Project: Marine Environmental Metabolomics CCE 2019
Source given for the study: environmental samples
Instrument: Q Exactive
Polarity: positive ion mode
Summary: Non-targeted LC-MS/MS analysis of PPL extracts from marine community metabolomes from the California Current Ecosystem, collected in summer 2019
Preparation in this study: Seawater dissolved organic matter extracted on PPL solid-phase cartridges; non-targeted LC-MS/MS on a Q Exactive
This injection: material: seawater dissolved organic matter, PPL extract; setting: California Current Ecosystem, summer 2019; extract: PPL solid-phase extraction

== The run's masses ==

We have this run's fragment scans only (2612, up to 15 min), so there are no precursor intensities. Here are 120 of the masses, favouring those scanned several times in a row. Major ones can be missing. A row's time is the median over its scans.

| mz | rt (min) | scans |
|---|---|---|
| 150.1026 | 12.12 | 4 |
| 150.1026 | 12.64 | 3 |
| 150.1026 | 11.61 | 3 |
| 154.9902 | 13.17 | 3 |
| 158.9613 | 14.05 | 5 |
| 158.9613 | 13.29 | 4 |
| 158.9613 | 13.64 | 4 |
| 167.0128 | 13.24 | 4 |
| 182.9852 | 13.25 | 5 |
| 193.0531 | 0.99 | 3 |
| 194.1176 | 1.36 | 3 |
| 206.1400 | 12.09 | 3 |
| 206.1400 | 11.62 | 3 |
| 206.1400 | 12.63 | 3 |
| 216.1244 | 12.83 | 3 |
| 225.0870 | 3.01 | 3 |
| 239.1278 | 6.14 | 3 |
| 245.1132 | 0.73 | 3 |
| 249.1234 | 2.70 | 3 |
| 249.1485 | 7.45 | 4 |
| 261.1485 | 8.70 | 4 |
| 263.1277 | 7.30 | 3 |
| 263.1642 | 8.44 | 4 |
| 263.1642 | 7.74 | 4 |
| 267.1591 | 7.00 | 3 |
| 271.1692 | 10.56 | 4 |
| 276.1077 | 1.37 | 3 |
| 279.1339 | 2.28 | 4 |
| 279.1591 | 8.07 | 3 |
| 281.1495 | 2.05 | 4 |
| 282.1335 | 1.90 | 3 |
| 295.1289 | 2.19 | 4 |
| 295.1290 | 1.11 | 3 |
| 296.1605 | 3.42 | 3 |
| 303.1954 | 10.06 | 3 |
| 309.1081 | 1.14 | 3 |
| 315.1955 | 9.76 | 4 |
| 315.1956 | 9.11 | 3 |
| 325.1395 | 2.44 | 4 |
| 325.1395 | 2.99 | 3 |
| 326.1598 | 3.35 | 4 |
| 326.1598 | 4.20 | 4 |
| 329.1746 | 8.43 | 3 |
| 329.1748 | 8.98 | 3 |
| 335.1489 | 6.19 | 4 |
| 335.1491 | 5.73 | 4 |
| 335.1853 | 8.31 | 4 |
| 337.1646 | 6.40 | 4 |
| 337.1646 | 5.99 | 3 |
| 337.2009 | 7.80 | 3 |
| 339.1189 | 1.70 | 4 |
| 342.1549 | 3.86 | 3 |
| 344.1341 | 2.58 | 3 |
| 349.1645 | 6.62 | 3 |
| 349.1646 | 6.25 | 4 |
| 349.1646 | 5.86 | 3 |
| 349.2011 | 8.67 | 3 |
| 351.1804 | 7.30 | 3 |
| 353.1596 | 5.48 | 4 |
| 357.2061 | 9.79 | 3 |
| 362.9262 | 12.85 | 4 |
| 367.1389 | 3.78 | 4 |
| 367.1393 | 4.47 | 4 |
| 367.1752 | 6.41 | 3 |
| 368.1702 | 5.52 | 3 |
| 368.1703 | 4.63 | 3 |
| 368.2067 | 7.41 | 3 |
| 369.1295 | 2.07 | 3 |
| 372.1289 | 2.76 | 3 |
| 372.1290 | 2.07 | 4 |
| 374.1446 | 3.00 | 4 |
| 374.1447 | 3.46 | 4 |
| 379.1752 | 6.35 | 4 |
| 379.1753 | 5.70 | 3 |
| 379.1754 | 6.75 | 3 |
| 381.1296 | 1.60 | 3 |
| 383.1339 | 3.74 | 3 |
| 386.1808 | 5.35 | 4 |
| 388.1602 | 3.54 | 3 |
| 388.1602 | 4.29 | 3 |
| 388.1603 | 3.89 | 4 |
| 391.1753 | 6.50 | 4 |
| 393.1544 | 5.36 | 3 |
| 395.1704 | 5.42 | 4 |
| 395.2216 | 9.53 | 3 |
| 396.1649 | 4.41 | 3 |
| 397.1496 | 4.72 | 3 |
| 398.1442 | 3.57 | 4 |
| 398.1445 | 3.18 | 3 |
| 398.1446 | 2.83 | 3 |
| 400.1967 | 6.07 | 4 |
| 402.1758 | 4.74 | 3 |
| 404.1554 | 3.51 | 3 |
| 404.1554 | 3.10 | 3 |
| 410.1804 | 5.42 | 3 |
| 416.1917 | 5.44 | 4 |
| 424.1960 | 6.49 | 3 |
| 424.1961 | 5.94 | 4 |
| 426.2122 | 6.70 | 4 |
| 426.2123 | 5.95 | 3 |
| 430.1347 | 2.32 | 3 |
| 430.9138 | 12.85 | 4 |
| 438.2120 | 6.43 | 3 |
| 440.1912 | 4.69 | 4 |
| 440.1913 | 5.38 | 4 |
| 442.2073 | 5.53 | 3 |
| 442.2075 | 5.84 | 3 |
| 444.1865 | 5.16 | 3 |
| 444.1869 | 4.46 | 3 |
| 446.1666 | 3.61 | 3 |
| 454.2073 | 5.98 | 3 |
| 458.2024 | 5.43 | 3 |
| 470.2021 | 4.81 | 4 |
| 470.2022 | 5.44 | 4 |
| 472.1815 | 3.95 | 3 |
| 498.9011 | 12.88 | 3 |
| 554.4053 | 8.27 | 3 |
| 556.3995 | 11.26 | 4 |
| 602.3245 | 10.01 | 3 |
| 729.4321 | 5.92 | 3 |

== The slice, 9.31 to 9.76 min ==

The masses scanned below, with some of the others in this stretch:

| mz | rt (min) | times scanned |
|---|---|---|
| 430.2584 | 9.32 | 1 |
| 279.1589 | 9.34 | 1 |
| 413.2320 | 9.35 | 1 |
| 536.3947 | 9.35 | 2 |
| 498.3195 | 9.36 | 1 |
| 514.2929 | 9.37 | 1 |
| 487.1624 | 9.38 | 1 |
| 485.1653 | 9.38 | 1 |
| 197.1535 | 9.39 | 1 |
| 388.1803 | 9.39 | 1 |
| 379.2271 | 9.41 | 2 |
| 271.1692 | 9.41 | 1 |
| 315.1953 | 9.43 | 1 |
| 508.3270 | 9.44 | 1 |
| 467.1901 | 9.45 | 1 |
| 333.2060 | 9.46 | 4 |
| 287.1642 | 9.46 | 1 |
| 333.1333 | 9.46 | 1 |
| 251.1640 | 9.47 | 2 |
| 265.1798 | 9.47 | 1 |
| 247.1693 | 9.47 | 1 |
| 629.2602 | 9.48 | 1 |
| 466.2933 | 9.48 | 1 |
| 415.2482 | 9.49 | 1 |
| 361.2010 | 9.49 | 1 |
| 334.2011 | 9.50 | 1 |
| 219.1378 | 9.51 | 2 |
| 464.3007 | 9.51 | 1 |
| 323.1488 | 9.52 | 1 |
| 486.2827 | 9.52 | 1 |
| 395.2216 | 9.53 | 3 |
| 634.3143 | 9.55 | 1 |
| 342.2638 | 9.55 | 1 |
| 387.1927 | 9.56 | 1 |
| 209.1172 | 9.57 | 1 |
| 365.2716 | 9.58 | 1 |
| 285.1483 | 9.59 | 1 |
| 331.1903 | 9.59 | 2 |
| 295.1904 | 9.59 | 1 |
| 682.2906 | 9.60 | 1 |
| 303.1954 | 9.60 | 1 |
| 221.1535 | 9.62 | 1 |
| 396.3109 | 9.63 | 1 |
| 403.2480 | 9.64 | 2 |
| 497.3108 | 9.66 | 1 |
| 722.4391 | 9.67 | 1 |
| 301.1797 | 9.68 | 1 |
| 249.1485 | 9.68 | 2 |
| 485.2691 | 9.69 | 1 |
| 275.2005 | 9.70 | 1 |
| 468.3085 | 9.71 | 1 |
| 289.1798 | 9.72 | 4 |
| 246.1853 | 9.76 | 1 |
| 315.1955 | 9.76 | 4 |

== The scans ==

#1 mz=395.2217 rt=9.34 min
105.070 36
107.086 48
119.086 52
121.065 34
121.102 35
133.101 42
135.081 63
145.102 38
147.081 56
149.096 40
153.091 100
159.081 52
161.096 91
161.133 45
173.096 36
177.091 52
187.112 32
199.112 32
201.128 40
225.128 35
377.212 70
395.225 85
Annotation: The ion is C25H31O4+.
Fragment ions:
  105.070 C8H9+
  107.086 C8H11+
  119.086 C9H11+
  121.065 C8H9O+
  135.081 C9H11O+
  147.081 C10H11O+
  149.096 C10H13O+
  153.091 C9H13O2+
  159.081 C11H11O+
  161.133 C12H17+
  177.091 C11H13O2+
  187.112 C13H15O+
  199.112 C14H15O+
  201.128 C14H17O+
  225.128 C16H17O+
  377.212 C25H29O3+ (H2O lost)
  395.225 C25H31O4+ precursor

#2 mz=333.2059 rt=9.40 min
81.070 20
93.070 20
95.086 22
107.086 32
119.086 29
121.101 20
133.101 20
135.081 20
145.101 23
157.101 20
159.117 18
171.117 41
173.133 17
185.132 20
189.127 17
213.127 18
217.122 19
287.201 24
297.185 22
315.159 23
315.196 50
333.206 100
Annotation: The ion is C20H29O4+.
Fragment ions:
  81.070 C6H9+
  93.070 C7H9+
  95.086 C7H11+
  107.086 C8H11+
  119.086 C9H11+
  135.081 C9H11O+
  171.117 C13H15+
  173.133 C13H17+
  185.132 C14H17+
  189.127 C13H17O+
  213.127 C15H17O+
  217.122 C14H17O2+
  287.201 C19H27O2+ (CH2O2 lost)
  297.185 C20H25O2+ (2 H2O lost)
  315.196 C20H27O3+ (H2O lost)
  333.206 C20H29O4+ precursor

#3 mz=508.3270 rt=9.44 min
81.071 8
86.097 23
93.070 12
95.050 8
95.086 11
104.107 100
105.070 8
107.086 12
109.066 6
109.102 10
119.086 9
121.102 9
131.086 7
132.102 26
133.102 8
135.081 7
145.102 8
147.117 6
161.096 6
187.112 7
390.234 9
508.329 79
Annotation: The ion is C28H46NO7+.
Fragment ions:
  81.071 C6H9+
  86.097 C5H12N+
  93.070 C7H9+
  95.050 C6H7O+
  95.086 C7H11+
  104.107 C5H14NO+
  105.070 C8H9+
  107.086 C8H11+
  109.066 C7H9O+
  109.102 C8H13+
  119.086 C9H11+
  131.086 C10H11+
  132.102 C6H14NO2+
  135.081 C9H11O+
  147.117 C11H15+
  187.112 C13H15O+
  508.329 C28H46NO7+ precursor

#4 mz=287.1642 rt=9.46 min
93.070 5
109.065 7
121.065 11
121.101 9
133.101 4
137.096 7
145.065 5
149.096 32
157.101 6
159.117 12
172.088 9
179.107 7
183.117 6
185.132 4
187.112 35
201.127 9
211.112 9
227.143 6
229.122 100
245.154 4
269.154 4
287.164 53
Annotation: The ion is C18H23O3+.
Fragment ions:
  93.070 C7H9+
  109.065 C7H9O+
  121.065 C8H9O+
  137.096 C9H13O+
  145.065 C10H9O+
  149.096 C10H13O+
  179.107 C11H15O2+
  183.117 C14H15+
  185.132 C14H17+
  187.112 C13H15O+
  201.127 C14H17O+ (C4H6O2 lost)
  211.112 C15H15O+ (C3H8O2 lost)
  227.143 C16H19O+ (C2H4O2 lost)
  229.122 C15H17O2+ (C3H6O lost)
  245.154 C16H21O2+ (C2H2O lost)
  269.154 C18H21O2+ (H2O lost)
  287.164 C18H23O3+ precursor

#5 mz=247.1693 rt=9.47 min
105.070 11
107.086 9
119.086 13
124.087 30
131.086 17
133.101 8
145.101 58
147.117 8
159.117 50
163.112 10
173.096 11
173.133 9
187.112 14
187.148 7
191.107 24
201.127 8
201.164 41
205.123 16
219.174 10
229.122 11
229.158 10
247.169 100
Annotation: The ion is C16H23O2+.
Fragment ions:
  105.070 C8H9+
  107.086 C8H11+
  119.086 C9H11+
  131.086 C10H11+
  147.117 C11H15+
  163.112 C11H15O+ (C5H8O lost)
  173.133 C13H17+ (C3H6O2 lost)
  187.112 C13H15O+ (C3H8O lost)
  187.148 C14H19+ (C2H4O2 lost)
  191.107 C12H15O2+ (C4H8 lost)
  201.127 C14H17O+ (C2H6O lost)
  201.164 C15H21+ (CH2O2 lost)
  205.123 C13H17O2+ (C3H6 lost)
  219.174 C15H23O+ (CO lost)
  247.169 C16H23O2+ precursor

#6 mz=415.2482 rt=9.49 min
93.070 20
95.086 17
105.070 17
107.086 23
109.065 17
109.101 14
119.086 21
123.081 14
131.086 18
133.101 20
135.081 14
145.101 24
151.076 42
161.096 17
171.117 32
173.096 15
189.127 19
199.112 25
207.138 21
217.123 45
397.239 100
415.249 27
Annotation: The ion is C25H35O5+.
Fragment ions:
  93.070 C7H9+
  95.086 C7H11+
  105.070 C8H9+
  107.086 C8H11+
  109.065 C7H9O+
  109.101 C8H13+
  119.086 C9H11+
  123.081 C8H11O+
  131.086 C10H11+
  135.081 C9H11O+
  151.076 C9H11O2+
  171.117 C13H15+
  189.127 C13H17O+
  199.112 C14H15O+
  207.138 C13H19O2+
  217.123 C14H17O2+
  397.239 C25H33O4+ (H2O lost)
  415.249 C25H35O5+ precursor

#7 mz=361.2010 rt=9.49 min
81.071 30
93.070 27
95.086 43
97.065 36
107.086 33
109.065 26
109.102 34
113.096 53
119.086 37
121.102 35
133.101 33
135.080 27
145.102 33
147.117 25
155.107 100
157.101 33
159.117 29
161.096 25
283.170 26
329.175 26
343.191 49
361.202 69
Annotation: The ion is C21H29O5+.
Fragment ions:
  81.071 C6H9+
  93.070 C7H9+
  95.086 C7H11+
  97.065 C6H9O+
  107.086 C8H11+
  109.065 C7H9O+
  109.102 C8H13+
  113.096 C7H13O+
  119.086 C9H11+
  135.080 C9H11O+
  147.117 C11H15+
  155.107 C9H15O2+
  283.170 C19H23O2+ (C2H6O3 lost)
  329.175 C20H25O4+ (CH4O lost)
  343.191 C21H27O4+ (H2O lost)
  361.202 C21H29O5+ precursor

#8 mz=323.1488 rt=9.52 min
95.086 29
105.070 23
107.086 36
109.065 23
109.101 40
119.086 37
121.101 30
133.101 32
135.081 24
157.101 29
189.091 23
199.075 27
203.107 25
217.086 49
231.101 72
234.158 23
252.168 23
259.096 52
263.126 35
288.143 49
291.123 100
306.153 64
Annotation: The ion is C17H23O6+.
Fragment ions:
  95.086 C7H11+
  105.070 C8H9+
  107.086 C8H11+
  109.065 C7H9O+
  109.101 C8H13+
  119.086 C9H11+
  135.081 C9H11O+
  189.091 C12H13O2+
  203.107 C13H15O2+
  217.086 C13H13O3+
  231.101 C14H15O3+ (C3H8O3 lost)
  259.096 C15H15O4+
  291.123 C16H19O5+ (CH4O lost)

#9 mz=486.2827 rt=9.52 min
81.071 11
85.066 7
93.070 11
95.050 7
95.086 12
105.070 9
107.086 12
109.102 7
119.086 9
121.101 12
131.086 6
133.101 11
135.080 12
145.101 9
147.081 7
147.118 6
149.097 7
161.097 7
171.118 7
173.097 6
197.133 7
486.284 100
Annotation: Ion C26H41NNaO6+, likely [M+Na]+ of C26H41NO6; structure open. This ion alone may not settle the call.
Fragment ions:
  81.071 C6H9+
  85.066 C5H9O+
  93.070 C7H9+
  95.050 C6H7O+
  95.086 C7H11+
  105.070 C8H9+
  107.086 C8H11+
  109.102 C8H13+
  119.086 C9H11+
  131.086 C10H11+
  135.080 C9H11O+
  147.081 C10H11O+
  147.118 C11H15+
  149.097 C10H13O+
  171.118 C13H15+
  197.133 C15H17+
  486.284 C26H41NNaO6+ precursor

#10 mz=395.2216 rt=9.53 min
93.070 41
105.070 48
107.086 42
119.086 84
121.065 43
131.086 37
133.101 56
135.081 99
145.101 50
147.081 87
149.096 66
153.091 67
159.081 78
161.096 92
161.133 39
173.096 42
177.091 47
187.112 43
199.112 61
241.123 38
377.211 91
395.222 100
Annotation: The ion is C25H31O4+.
Fragment ions:
  93.070 C7H9+
  105.070 C8H9+
  107.086 C8H11+
  119.086 C9H11+
  121.065 C8H9O+
  131.086 C10H11+
  135.081 C9H11O+
  147.081 C10H11O+
  149.096 C10H13O+
  153.091 C9H13O2+
  159.081 C11H11O+
  161.133 C12H17+
  177.091 C11H13O2+
  187.112 C13H15O+
  199.112 C14H15O+
  241.123 C16H17O2+
  377.211 C25H29O3+ (H2O lost)
  395.222 C25H31O4+ precursor

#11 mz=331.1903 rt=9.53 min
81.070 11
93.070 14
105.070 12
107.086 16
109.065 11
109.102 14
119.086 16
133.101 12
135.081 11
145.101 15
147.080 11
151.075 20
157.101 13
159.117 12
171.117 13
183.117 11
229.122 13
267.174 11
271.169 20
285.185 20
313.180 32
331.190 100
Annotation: Level 3: related to the [M+H-H2O]+ ion of 7-hydroxy-1,4a-dimethyl-9-oxo-7-propan-2-yl-2,3,4,4b,5,6,10,10a-octahydrophenanthrene-1-carboxylic acid, CC(C)C1(O)C=C2C(=O)CC3C(C)(C(=O)O)CCCC3(C)C2CC1, with +O -H2 (+13.9793 Da). That gives C20H27O4+. Treat the relationship as a lead only.
Fragment ions:
  81.070 C6H9+
  93.070 C7H9+
  105.070 C8H9+
  107.086 C8H11+
  109.065 C7H9O+
  109.102 C8H13+
  119.086 C9H11+
  135.081 C9H11O+
  147.080 C10H11O+
  171.117 C13H15+
  183.117 C14H15+
  229.122 C15H17O2+
  267.174 C19H23O+ (CH2O2 + H2O lost)
  285.185 C19H25O2+ (CH2O2 lost)
  313.180 C20H25O3+ (H2O lost)
  331.190 C20H27O4+ precursor

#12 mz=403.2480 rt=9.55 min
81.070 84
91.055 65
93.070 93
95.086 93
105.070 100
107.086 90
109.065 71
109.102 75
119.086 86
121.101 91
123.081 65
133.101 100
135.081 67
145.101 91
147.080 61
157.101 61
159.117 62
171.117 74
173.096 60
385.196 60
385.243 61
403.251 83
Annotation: The ion is C24H35O5+.
Fragment ions:
  81.070 C6H9+
  91.055 C7H7+
  93.070 C7H9+
  95.086 C7H11+
  105.070 C8H9+
  107.086 C8H11+
  109.065 C7H9O+
  109.102 C8H13+
  119.086 C9H11+
  123.081 C8H11O+
  135.081 C9H11O+
  147.080 C10H11O+
  171.117 C13H15+
  403.251 C24H35O5+ precursor

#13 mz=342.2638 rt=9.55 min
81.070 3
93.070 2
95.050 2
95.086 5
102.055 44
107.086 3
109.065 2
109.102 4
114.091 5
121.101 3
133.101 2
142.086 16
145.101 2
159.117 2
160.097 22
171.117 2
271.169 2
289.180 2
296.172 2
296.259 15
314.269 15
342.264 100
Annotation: The ion is C19H36NO4+.
Fragment ions:
  81.070 C6H9+
  93.070 C7H9+
  95.050 C6H7O+
  95.086 C7H11+
  102.055 C4H8NO2+
  107.086 C8H11+
  109.065 C7H9O+
  109.102 C8H13+
  114.091 C6H12NO+
  142.086 C7H12NO2+
  160.097 C7H14NO3+
  171.117 C13H15+
  296.259 C18H34NO2+ (CH2O2 lost)
  314.269 C18H36NO3+ (CO lost)
  342.264 C19H36NO4+ precursor

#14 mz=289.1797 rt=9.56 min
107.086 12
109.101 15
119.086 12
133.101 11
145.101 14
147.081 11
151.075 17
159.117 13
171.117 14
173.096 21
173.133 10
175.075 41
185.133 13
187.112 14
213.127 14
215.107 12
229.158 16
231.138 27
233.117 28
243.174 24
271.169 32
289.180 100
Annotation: The ion is C18H25O3+.
Fragment ions:
  107.086 C8H11+
  109.101 C8H13+
  119.086 C9H11+
  147.081 C10H11O+
  151.075 C9H11O2+
  171.117 C13H15+
  173.133 C13H17+
  175.075 C11H11O2+
  185.133 C14H17+
  187.112 C13H15O+
  213.127 C15H17O+ (C3H8O2 lost)
  215.107 C14H15O2+ (C4H10O lost)
  229.158 C16H21O+ (C2H4O2 lost)
  231.138 C15H19O2+ (C3H6O lost)
  233.117 C14H17O3+ (C4H8 lost)
  243.174 C17H23O+ (CH2O2 lost)
  271.169 C18H23O2+ (H2O lost)
  289.180 C18H25O3+ precursor

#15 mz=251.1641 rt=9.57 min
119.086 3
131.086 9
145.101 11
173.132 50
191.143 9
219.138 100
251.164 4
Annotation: Ion C15H23O3+, likely [M+H]+ of C15H22O3; structure open.
Fragment ions:
  131.086 C10H11+
  173.132 C13H17+ (C2H6O3 lost)
  191.143 C13H19O+ (C2H4O2 lost)
  219.138 C14H19O2+ (CH4O lost)
  251.164 C15H23O3+ precursor
Possible structures for C15H22O3 [M+H]+ (probability):
  C=C1C2CCC(C)(C)C1CCC(=O)C2C(=O)OC, p=0.06
  3-(2-adamantyl)-2-(methoxymethyl)prop-2-enoic acid, COCC(=CC1C2CC3CC(C2)CC1C3)C(=O)O, p=0.04
  none of these, p=0.90

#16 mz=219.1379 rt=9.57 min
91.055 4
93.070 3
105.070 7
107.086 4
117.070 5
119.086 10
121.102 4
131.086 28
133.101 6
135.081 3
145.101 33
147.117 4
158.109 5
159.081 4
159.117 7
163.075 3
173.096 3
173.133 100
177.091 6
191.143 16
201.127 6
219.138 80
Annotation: The ion is C14H19O2+.
Fragment ions:
  91.055 C7H7+
  105.070 C8H9+
  117.070 C9H9+
  119.086 C9H11+
  131.086 C10H11+ (C4H8O2 lost)
  147.117 C11H15+ (C3H4O2 lost)
  159.081 C11H11O+ (C3H8O lost)
  173.133 C13H17+ (CH2O2 lost)
  177.091 C11H13O2+ (C3H6 lost)
  191.143 C13H19O+ (CO lost)
  201.127 C14H17O+ (H2O lost)
  219.138 C14H19O2+ precursor

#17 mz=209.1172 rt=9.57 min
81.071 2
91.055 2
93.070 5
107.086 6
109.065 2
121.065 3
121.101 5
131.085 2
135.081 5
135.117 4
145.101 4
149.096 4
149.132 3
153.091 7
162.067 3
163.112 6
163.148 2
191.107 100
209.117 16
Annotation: Ion C12H17O3+, likely [M+H]+ of C12H16O3; structure open.
Fragment ions:
  93.070 C7H9+
  107.086 C8H11+
  135.081 C9H11O+ (C3H6O2 lost)
  149.096 C10H13O+ (C2H4O2 lost)
  153.091 C9H13O2+ (C3H4O lost)
  163.112 C11H15O+ (CH2O2 lost)
  191.107 C12H15O2+ (H2O lost)
  209.117 C12H17O3+ precursor

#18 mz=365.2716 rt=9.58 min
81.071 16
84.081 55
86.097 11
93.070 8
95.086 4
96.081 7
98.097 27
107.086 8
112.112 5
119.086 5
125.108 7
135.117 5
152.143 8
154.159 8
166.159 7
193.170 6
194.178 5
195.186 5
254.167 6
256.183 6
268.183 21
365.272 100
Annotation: Low-mass fragments fit 166.159 C11H20N+, 152.143 C10H18N+, 135.117 C10H15+, 125.108 C7H13N2+, 119.086 C9H11+, 112.112 C7H14N+, 107.086 C8H11+, 98.097 C6H12N+, 96.081 C6H10N+, 95.086 C7H11+, 93.070 C7H9+, 86.097 C5H12N+, 84.081 C5H10N+. Commonly read as 86.097 (leucine or isoleucine immonium), 84.081 (lysine or pipecolate immonium), though other structures fit. No confident formula. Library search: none.

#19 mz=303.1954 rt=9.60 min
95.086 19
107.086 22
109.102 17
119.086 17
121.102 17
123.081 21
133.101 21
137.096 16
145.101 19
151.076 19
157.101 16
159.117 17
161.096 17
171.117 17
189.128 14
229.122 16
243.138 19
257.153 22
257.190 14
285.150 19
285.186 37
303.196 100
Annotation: The ion is C19H27O3+.
Fragment ions:
  95.086 C7H11+
  107.086 C8H11+
  109.102 C8H13+
  119.086 C9H11+
  123.081 C8H11O+
  137.096 C9H13O+
  151.076 C9H11O2+
  171.117 C13H15+
  189.128 C13H17O+
  229.122 C15H17O2+ (C4H10O lost)
  243.138 C16H19O2+ (C3H8O lost)
  257.153 C17H21O2+ (C2H6O lost)
  257.190 C18H25O+ (CH2O2 lost)
  285.186 C19H25O2+ (H2O lost)
  303.196 C19H27O3+ precursor

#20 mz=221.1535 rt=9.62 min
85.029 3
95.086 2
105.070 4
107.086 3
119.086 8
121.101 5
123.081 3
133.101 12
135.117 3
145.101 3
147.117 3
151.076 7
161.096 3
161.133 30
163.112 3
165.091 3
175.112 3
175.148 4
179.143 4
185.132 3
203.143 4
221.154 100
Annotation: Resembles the [M+H-H2O]+ spectrum of Walleminone (C=C1CC(O)C(O)C(C)C(=O)CC2C1CC2(C)C, m/z 235.1693); the precursor differs by -CH2. That gives C14H21O2+. The scaffold is a hypothesis.
Fragment ions:
  95.086 C7H11+
  105.070 C8H9+
  107.086 C8H11+
  119.086 C9H11+
  123.081 C8H11O+ (C6H10O lost)
  135.117 C10H15+ (C4H6O2 lost)
  147.117 C11H15+ (C3H6O2 lost)
  151.076 C9H11O2+ (C5H10 lost)
  161.133 C12H17+ (C2H4O2 lost)
  163.112 C11H15O+ (C3H6O lost)
  165.091 C10H13O2+ (C4H8 lost)
  175.112 C12H15O+ (C2H6O lost)
  175.148 C13H19+ (CH2O2 lost)
  185.132 C14H17+ (2 H2O lost)
  203.143 C14H19O+ (H2O lost)
  221.154 C14H21O2+ precursor

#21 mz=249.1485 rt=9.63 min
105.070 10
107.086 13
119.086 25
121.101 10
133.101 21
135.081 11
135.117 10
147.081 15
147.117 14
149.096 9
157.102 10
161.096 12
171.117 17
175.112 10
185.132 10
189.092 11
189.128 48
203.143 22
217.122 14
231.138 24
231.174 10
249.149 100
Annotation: The ion is C15H21O3+.
Fragment ions:
  105.070 C8H9+
  107.086 C8H11+
  119.086 C9H11+
  135.081 C9H11O+
  135.117 C10H15+
  147.081 C10H11O+
  147.117 C11H15+
  149.096 C10H13O+
  171.117 C13H15+ (C2H6O3 lost)
  175.112 C12H15O+ (C3H6O2 lost)
  185.132 C14H17+ (CH2O2 + H2O lost)
  189.092 C12H13O2+ (C3H8O lost)
  189.128 C13H17O+ (C2H4O2 lost)
  203.143 C14H19O+ (CH2O2 lost)
  217.122 C14H17O2+ (CH4O lost)
  231.138 C15H19O2+ (H2O lost)
  249.149 C15H21O3+ precursor

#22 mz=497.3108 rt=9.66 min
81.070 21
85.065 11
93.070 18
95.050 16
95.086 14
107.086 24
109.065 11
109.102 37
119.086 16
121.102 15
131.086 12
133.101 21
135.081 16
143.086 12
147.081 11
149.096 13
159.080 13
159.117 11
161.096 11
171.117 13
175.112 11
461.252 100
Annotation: The ion is C27H45O8+.
Fragment ions:
  81.070 C6H9+
  85.065 C5H9O+
  93.070 C7H9+
  95.050 C6H7O+
  95.086 C7H11+
  107.086 C8H11+
  109.065 C7H9O+
  109.102 C8H13+
  119.086 C9H11+
  131.086 C10H11+
  135.081 C9H11O+
  143.086 C11H11+
  147.081 C10H11O+
  149.096 C10H13O+
  159.080 C11H11O+
  171.117 C13H15+
  175.112 C12H15O+

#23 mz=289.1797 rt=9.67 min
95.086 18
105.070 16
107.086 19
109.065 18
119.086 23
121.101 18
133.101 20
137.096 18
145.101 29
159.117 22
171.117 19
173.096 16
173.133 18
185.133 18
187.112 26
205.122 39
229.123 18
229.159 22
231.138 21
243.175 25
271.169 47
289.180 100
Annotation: The ion is C18H25O3+.
Fragment ions:
  95.086 C7H11+
  105.070 C8H9+
  107.086 C8H11+
  109.065 C7H9O+
  119.086 C9H11+
  137.096 C9H13O+
  171.117 C13H15+
  173.133 C13H17+
  185.133 C14H17+
  187.112 C13H15O+
  205.122 C13H17O2+ (C5H8O lost)
  229.123 C15H17O2+ (C3H8O lost)
  229.159 C16H21O+ (C2H4O2 lost)
  231.138 C15H19O2+ (C3H6O lost)
  243.175 C17H23O+ (CH2O2 lost)
  271.169 C18H23O2+ (H2O lost)
  289.180 C18H25O3+ precursor

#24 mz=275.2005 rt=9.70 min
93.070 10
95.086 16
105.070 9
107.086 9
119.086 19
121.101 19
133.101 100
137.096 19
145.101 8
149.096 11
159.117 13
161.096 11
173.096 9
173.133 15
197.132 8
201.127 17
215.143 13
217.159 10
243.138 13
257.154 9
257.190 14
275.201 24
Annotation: The ion is C18H27O2+. This scan alone may not settle the call.
Fragment ions:
  93.070 C7H9+
  95.086 C7H11+
  105.070 C8H9+
  107.086 C8H11+
  119.086 C9H11+
  137.096 C9H13O+
  149.096 C10H13O+
  173.133 C13H17+
  197.132 C15H17+
  201.127 C14H17O+ (C4H10O lost)
  215.143 C15H19O+ (C3H8O lost)
  217.159 C15H21O+ (C3H6O lost)
  257.190 C18H25O+ (H2O lost)
  275.201 C18H27O2+ precursor

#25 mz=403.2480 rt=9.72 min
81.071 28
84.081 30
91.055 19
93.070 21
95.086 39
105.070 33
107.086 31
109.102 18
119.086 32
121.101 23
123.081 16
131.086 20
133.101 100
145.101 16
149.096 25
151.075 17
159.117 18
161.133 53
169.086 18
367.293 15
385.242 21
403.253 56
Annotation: Low-mass fragments fit 161.133 C12H17+, 149.096 C10H13O+, 131.086 C10H11+, 123.081 C8H11O+, 119.086 C9H11+, 109.102 C8H13+, 107.086 C8H11+, 105.070 C8H9+, 95.086 C7H11+, 93.070 C7H9+, 91.055 C7H7+. Commonly read as 91.055 (benzyl or tropylium), though other structures fit. No confident formula. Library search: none.

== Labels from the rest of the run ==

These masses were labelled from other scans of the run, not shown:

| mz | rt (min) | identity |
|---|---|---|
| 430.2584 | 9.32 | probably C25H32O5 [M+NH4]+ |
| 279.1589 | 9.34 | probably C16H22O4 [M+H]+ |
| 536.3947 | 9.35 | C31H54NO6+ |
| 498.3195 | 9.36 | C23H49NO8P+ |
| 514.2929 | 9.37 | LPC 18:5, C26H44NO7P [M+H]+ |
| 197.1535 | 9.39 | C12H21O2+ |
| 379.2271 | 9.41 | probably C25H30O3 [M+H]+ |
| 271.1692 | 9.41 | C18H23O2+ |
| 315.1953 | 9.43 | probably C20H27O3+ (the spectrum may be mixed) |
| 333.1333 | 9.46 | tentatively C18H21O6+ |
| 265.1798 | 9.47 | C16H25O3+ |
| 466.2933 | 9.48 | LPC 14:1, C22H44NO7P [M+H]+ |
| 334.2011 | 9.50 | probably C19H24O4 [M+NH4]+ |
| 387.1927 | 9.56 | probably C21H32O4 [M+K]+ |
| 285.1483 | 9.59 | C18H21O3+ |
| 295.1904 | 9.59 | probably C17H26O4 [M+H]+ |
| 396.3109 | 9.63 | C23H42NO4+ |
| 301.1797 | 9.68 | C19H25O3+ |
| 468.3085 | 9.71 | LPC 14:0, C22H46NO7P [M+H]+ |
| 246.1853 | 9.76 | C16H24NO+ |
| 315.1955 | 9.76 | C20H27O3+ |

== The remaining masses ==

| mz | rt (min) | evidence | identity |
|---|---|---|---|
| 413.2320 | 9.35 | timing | probably [M+H]+ of the molecule that gives 430.2584 (C25H32O5) |
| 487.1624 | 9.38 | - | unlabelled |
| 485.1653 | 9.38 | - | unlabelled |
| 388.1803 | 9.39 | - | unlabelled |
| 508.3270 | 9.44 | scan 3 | C28H46NO7+ |
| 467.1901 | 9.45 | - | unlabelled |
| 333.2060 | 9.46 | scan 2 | C20H29O4+ |
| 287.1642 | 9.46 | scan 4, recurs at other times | C18H23O3+ (perhaps background, or a peak's tail) |
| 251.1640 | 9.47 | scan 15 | probably C15H22O3 [M+H]+ |
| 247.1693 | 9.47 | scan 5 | C16H23O2+ |
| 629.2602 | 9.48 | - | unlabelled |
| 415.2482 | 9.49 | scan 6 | C25H35O5+ |
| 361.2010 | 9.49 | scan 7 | C21H29O5+ |
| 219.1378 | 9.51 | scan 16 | C14H19O2+ |
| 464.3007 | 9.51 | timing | probably [M+H]+ of the molecule that gives 486.2827 (C26H41NO6) |
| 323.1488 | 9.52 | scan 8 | C17H23O6+ |
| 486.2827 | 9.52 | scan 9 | probably C26H41NO6 [M+Na]+ |
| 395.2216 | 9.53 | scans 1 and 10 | C25H31O4+ |
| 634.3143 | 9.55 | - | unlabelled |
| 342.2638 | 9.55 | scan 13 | C19H36NO4+ |
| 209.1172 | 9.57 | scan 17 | probably C12H16O3 [M+H]+ |
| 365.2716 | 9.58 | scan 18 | unlabelled |
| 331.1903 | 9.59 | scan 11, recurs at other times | C20H27O4+ (perhaps background, or a peak's tail) |
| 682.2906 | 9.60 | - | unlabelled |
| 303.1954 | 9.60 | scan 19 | C19H27O3+ |
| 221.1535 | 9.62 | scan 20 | C14H21O2+ |
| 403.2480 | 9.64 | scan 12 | C24H35O5+ |
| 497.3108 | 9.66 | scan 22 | C27H45O8+ |
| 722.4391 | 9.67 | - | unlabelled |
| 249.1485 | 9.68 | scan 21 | C15H21O3+ |
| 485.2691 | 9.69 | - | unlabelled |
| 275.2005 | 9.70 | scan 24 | probably C18H27O2+ |
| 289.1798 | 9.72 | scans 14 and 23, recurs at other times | C18H25O3+ (perhaps background, or a peak's tail) |

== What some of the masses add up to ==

- At 9.32 min, 2 masses probably come from one molecule, C25H32O5: 430.2584 [M+NH4]+ and 413.2320 [M+H]+.
- At 9.52 min, 2 masses probably come from one molecule, C26H41NO6: 486.2827 [M+Na]+ and 464.3007 [M+H]+.